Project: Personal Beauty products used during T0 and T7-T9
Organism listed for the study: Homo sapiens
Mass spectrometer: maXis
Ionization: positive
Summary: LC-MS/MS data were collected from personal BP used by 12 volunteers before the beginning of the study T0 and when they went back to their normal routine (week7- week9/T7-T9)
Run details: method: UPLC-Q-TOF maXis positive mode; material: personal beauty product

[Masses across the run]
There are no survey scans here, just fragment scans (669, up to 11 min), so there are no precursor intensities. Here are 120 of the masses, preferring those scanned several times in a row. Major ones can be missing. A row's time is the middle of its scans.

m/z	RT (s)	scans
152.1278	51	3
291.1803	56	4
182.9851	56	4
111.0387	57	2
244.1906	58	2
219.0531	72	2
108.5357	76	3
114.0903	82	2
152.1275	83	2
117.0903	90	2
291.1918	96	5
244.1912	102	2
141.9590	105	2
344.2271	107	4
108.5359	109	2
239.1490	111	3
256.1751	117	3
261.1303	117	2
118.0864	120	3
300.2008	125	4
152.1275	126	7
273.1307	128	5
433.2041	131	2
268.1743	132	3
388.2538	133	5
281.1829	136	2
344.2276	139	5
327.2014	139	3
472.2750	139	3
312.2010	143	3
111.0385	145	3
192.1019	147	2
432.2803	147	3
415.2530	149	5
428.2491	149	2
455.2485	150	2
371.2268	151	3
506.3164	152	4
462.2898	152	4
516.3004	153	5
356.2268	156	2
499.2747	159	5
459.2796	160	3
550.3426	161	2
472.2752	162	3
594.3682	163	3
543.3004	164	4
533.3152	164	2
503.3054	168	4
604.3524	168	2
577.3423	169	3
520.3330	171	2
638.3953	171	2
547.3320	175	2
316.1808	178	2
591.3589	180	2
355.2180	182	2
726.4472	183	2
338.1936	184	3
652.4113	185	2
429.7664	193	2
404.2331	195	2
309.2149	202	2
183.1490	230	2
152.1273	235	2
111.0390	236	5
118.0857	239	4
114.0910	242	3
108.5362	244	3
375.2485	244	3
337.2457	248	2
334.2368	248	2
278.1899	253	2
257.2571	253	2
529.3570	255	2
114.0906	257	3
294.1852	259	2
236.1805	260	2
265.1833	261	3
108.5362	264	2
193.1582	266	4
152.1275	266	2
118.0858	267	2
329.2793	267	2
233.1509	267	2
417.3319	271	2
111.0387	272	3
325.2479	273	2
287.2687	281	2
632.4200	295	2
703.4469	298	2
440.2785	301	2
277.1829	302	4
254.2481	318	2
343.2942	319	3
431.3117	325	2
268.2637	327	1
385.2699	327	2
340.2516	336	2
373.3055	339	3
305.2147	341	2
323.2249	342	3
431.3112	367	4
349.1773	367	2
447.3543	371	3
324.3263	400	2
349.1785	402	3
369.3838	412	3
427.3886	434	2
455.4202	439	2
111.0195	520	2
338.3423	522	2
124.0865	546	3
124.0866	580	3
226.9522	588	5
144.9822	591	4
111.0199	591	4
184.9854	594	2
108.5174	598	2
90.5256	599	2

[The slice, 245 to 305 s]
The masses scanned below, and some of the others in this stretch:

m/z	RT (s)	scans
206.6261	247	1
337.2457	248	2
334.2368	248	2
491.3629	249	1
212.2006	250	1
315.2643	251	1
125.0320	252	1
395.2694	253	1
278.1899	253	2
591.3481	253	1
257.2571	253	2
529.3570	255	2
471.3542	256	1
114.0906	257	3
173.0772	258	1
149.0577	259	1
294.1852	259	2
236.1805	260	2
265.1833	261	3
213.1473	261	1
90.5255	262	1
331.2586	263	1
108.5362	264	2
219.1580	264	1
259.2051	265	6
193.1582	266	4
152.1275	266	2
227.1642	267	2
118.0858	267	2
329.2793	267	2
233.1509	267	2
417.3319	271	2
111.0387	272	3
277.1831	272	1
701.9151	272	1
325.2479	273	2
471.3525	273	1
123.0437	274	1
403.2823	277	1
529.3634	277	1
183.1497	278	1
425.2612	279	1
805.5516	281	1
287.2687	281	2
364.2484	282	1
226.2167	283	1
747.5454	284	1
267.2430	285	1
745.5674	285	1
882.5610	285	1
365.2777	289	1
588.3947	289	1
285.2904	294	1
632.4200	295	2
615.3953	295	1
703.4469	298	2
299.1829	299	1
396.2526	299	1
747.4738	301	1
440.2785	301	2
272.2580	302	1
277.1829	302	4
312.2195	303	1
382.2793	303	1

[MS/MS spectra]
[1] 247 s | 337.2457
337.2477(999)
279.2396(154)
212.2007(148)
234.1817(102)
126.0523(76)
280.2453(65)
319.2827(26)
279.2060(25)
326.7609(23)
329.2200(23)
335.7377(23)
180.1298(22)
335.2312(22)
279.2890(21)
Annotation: [M+Na]+ of C17H34N2O3; best candidate, uncertain: 2-[3-(decanoylamino)propyl-dimethylazaniumyl]acetate, CCCCCCCCCC(=O)NCCC[N+](C)(C)CC(=O)[O-]. A better scan would help confirm this.
Candidates for C17H34N2O3 [M+Na]+, with the chance of each: 2-[3-(decanoylamino)propyl-dimethylazaniumyl]acetate, CCCCCCCCCC(=O)NCCC[N+](C)(C)CC(=O)[O-] 67%; not listed 33%
Peaks: 337.2477 = precursor; 279.2396 = C15H32N2NaO+ loss of C2H2O2; 234.1817 = C13H25NNaO+; 212.2007 = C13H26NO+; 126.0523 = C4H9NNaO2+

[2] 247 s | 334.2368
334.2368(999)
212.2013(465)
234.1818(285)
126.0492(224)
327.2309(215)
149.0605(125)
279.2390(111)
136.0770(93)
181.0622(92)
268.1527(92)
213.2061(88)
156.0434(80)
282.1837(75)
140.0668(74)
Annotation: Ion formula probably C20H32NO3+. A better scan would help confirm this.

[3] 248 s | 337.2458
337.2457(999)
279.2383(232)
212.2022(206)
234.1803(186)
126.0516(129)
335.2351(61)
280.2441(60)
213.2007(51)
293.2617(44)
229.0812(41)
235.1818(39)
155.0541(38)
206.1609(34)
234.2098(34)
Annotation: Ion formula probably C17H34N2NaO3+. A better scan would help confirm this.

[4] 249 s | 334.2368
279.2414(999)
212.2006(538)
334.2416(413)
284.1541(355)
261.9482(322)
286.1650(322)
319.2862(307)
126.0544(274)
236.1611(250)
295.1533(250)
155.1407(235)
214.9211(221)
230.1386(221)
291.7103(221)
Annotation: Ion formula probably C20H32NO3+. A better scan would help confirm this. Some main peaks are unassigned, so the spectrum may be mixed.

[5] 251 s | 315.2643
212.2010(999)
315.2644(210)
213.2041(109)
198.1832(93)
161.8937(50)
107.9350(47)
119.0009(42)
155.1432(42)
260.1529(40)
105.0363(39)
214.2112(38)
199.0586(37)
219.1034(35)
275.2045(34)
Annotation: Elutes with scan 1, and together they fit one molecule, C17H34N2O3, as [M+Na]+ there and [M+H]+ here. [M+H]+ of C17H34N2O3; best candidate, uncertain: 2-[3-(decanoylamino)propyl-dimethylazaniumyl]acetate, CCCCCCCCCC(=O)NCCC[N+](C)(C)CC(=O)[O-]. A better scan would help confirm this.
Candidates for C17H34N2O3 [M+H]+, with the chance of each: 2-[3-(decanoylamino)propyl-dimethylazaniumyl]acetate, CCCCCCCCCC(=O)NCCC[N+](C)(C)CC(=O)[O-] 62%; not listed 38%
Peaks: 315.2644 = precursor; 212.2010 = C13H26NO+; 155.1432 = C10H19O+

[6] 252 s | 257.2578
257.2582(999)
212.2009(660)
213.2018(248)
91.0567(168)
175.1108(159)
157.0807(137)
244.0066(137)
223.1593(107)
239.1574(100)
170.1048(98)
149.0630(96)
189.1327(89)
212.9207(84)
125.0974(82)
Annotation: Composition C15H33N2O+; not identified further. A better scan would help confirm this.

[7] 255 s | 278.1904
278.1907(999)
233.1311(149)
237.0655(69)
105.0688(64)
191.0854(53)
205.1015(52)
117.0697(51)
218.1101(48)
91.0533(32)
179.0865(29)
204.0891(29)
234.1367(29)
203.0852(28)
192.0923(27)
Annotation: Composition C20H24N+; not identified further.
Peaks: 278.1907 = precursor; 233.1311 = C18H17+ loss of C2H7N; 205.1015 = C16H13+ loss of C4H11N; 191.0854 = C15H11+ loss of C5H13N; 179.0865 = C14H11+ loss of C6H13N; 117.0697 = C9H9+; 105.0688 = C8H9+; 91.0533 = C7H7+

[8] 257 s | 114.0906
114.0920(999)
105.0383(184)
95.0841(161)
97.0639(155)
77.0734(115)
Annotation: Composition C6H12NO+; not identified further. A better scan would help confirm this.

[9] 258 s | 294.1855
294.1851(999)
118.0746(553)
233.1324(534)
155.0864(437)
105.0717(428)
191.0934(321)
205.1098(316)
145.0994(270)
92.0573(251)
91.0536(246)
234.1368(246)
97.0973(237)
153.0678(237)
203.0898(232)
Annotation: Composition C20H24NO+; not identified further. A better scan would help confirm this. Some main peaks are unassigned, so the spectrum may be mixed.

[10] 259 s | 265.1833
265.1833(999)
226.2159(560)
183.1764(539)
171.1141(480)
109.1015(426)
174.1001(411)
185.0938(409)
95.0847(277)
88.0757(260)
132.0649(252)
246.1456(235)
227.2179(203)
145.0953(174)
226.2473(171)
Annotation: No confident formula. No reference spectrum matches.

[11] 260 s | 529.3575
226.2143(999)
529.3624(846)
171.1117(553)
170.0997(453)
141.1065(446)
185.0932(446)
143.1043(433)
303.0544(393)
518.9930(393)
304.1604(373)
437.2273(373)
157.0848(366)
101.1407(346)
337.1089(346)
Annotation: No confident formula. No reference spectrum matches.

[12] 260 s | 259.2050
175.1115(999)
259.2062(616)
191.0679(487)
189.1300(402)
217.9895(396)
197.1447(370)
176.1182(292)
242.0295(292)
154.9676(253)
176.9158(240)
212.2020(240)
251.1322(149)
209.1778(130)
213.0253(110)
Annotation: Ion formula probably C18H27O+.

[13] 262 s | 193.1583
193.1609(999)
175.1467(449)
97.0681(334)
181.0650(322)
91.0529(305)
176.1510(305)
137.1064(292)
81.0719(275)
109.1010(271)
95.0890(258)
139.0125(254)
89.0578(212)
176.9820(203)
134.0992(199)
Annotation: Losses from the precursor: H2O to 175.1467. Low-mass fragments fit 109.1010 C8H13+. No confident formula. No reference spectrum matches.

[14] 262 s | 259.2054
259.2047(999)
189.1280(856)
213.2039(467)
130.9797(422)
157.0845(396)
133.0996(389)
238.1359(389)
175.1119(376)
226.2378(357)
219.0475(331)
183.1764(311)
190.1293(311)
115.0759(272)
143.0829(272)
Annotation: Likely formula C18H26O ([M+H]+, ion C18H27O+). Some main peaks are unassigned, so the spectrum may be mixed.

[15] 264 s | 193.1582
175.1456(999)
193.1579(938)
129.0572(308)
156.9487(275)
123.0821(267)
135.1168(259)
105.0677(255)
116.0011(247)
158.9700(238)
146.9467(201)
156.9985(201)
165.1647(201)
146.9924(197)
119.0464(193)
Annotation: Ion formula probably C13H21O+. Some main peaks are unassigned, so the spectrum may be mixed.

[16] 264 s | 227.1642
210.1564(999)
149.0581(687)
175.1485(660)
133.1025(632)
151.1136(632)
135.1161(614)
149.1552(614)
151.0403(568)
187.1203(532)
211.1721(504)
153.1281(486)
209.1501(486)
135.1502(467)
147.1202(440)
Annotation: Ion formula probably C13H23O3+. Some main peaks are unassigned, so the spectrum may be mixed.

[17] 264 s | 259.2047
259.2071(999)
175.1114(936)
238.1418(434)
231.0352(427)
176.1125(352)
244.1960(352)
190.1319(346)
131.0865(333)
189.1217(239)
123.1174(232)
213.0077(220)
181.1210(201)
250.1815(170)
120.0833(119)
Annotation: Ion formula probably C18H27O+.

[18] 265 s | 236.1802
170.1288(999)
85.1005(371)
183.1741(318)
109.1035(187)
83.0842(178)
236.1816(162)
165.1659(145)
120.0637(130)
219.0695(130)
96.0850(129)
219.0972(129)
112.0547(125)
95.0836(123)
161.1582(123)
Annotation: Low-mass fragments fit 85.1005 C6H13+. No confident formula. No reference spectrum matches.

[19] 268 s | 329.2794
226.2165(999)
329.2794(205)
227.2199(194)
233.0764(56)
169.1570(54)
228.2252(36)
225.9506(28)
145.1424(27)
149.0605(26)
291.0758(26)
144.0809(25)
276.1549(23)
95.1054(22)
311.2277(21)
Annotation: Composition C18H37N2O3+; not identified further. A better scan would help confirm this.
Candidates, with the chance of each: carboxymethyl-[2-(dodecanoylamino)ethyl]-dimethylazanium, CCCCCCCCCCCC(=O)NCC[N+](C)(C)CC(=O)[O-] as [M+H]+ 23%; carboxymethyl-dimethyl-[3-(undecanoylamino)propyl]azanium, CCCCCCCCCCC(=O)NCCC[N+](C)(C)CC(=O)O as [M]+ 7%; not listed 70%
Peaks: 329.2794 = precursor; 226.2165 = C14H28NO+; 169.1570 = C11H21O+

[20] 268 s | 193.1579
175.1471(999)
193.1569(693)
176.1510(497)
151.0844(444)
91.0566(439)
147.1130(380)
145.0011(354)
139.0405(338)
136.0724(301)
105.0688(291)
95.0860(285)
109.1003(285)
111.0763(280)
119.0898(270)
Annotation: Composition C13H21O+; not identified further. A better scan would help confirm this. Some main peaks are unassigned, so the spectrum may be mixed.

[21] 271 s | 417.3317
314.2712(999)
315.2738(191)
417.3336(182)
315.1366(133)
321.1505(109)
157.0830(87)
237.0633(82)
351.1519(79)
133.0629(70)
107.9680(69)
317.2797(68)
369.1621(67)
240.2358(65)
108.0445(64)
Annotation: Ranked ion formulas (unconfirmed): C22H45N2O5+ 0.10. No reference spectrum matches.

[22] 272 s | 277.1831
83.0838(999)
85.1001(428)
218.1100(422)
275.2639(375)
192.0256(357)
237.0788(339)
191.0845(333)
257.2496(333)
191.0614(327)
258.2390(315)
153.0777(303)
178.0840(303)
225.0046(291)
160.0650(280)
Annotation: Losses from the precursor: C3H9N to 218.1100. Low-mass fragments fit 85.1001 C6H13+. No confident formula. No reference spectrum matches.

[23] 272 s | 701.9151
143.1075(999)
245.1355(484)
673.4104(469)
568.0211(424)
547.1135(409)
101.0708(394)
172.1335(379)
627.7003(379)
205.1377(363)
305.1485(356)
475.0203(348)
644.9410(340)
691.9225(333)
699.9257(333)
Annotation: Low-mass fragments fit 143.1075 C8H15O2+, 101.0708 C4H9N2O+. No confident formula. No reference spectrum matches.

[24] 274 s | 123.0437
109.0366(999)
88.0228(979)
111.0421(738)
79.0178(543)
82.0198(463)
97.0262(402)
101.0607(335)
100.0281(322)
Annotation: Ion formula probably C7H7O2+. This spectrum alone may not be enough to confirm it. Some main peaks are unassigned, so the spectrum may be mixed.

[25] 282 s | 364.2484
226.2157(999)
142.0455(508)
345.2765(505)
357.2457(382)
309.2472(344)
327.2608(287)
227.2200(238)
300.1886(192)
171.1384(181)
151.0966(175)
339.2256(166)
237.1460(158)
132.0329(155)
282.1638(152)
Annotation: Ion formula probably C21H34NO4+. Some main peaks are unassigned, so the spectrum may be mixed.

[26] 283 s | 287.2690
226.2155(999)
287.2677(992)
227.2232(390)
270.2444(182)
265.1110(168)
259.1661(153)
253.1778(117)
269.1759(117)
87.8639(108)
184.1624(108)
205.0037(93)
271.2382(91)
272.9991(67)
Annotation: Likely formula C16H34N2O2 ([M+H]+, ion C16H35N2O2+).
Candidates for C16H34N2O2 [M+H]+, with the chance of each: N-[2-(2-hydroxyethylamino)ethyl]dodecanamide, CCCCCCCCCCCC(=O)NCCNCCO 47%; N-(2-aminoethyl)-N-(2-hydroxyethyl)dodecanamide, CCCCCCCCCCCC(=O)N(CCN)CCO 5%; not listed 48%
Peaks: 287.2677 = precursor; 271.2382 = C15H31N2O2+ loss of CH4; 270.2444 = C16H32NO2+ loss of NH3; 226.2155 = C14H28NO+ loss of C2H7NO

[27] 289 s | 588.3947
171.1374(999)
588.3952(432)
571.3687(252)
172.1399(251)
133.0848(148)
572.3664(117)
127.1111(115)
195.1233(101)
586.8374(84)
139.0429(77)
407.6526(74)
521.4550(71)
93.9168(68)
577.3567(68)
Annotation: Losses from the precursor: NH3 to 571.3687. Ranked ion formulas (unconfirmed): C27H58NO12+ 0.25. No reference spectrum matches.

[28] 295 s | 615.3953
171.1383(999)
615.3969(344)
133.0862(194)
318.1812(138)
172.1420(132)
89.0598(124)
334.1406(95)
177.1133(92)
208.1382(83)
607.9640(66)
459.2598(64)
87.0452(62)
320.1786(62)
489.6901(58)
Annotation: Low-mass fragments fit 89.0598 C4H9O2+, 87.0452 C4H7O2+. No confident formula. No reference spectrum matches.

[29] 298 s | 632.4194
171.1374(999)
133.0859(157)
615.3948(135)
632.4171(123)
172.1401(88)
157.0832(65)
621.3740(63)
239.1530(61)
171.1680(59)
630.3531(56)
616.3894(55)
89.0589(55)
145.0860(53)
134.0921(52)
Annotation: Losses from the precursor: NH3 to 615.3948. Low-mass fragments fit 89.0589 C4H9O2+. No confident formula. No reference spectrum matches.

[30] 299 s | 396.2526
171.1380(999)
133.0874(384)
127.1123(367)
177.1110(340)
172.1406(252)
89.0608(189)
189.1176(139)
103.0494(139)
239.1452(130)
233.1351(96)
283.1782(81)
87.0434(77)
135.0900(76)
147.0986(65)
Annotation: Low-mass fragments fit 103.0494 C3H7N2O2+, 89.0608 C4H9O2+, 87.0434 C4H7O2+. No confident formula. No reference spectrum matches.

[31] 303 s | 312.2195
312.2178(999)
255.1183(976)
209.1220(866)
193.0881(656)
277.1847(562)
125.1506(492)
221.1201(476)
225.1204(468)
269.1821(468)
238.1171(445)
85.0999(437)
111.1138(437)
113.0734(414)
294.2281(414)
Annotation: Low-mass fragments fit 85.0999 C6H13+. No confident formula. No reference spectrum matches.

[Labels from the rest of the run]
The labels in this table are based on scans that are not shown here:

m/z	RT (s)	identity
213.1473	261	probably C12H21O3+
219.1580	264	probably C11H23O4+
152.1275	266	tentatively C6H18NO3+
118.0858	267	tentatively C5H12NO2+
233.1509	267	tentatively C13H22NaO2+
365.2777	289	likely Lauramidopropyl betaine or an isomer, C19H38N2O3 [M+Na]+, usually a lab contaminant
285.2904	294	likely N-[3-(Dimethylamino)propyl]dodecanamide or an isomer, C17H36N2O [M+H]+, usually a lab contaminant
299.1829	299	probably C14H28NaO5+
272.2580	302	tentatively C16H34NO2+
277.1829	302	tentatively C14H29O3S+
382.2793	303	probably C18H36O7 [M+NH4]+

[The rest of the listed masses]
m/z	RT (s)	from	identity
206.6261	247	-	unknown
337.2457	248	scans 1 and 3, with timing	probably [M+Na]+ of the molecule that gives 315.2643 (C17H34N2O3), usually a lab contaminant
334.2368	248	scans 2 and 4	tentatively C20H32NO3+
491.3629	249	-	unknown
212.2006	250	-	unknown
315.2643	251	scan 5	tentatively 2-[3-(decanoylamino)propyl-dimethylazaniumyl]acetate, C17H34N2O3 [M+H]+, usually a lab contaminant
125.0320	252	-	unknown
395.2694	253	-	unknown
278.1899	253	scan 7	C20H24N+
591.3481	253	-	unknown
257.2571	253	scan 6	probably C15H33N2O+
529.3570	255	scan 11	unknown
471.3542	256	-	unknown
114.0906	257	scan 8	probably C6H12NO+
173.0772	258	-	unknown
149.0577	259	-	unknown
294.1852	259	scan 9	probably C20H24NO+ (the spectrum may be mixed)
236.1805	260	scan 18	unknown
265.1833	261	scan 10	unknown
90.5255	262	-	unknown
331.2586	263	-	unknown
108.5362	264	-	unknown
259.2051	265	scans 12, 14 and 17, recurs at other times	probably C18H26O [M+H]+ (the spectrum may be mixed) (perhaps background, or a peak's tail)
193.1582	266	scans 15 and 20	tentatively C13H21O+ (the spectrum may be mixed)
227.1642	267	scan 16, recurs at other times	tentatively C13H23O3+ (the spectrum may be mixed) (perhaps background, or a peak's tail)
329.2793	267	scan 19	probably C18H37N2O3+
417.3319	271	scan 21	unknown
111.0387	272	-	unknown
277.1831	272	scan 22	unknown
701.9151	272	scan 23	unknown
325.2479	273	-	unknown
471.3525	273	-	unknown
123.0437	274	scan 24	tentatively C7H7O2+ (the spectrum may be mixed)
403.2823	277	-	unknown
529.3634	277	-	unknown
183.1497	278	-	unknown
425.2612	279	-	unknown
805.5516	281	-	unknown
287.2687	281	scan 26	probably C16H34N2O2 [M+H]+
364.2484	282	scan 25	tentatively C21H34NO4+ (the spectrum may be mixed)
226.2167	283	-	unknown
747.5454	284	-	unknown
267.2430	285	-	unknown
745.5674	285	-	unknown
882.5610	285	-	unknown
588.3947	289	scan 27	unknown
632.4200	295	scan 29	unknown
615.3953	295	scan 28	unknown
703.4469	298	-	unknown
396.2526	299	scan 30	unknown
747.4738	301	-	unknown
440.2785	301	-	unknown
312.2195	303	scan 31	unknown

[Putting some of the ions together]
- At 251 s, 2 masses probably come from one molecule, tentatively 2-[3-(decanoylamino)propyl-dimethylazaniumyl]acetate (C17H34N2O3), usually a lab contaminant: 315.2643 [M+H]+ and 337.2457 [M+Na]+.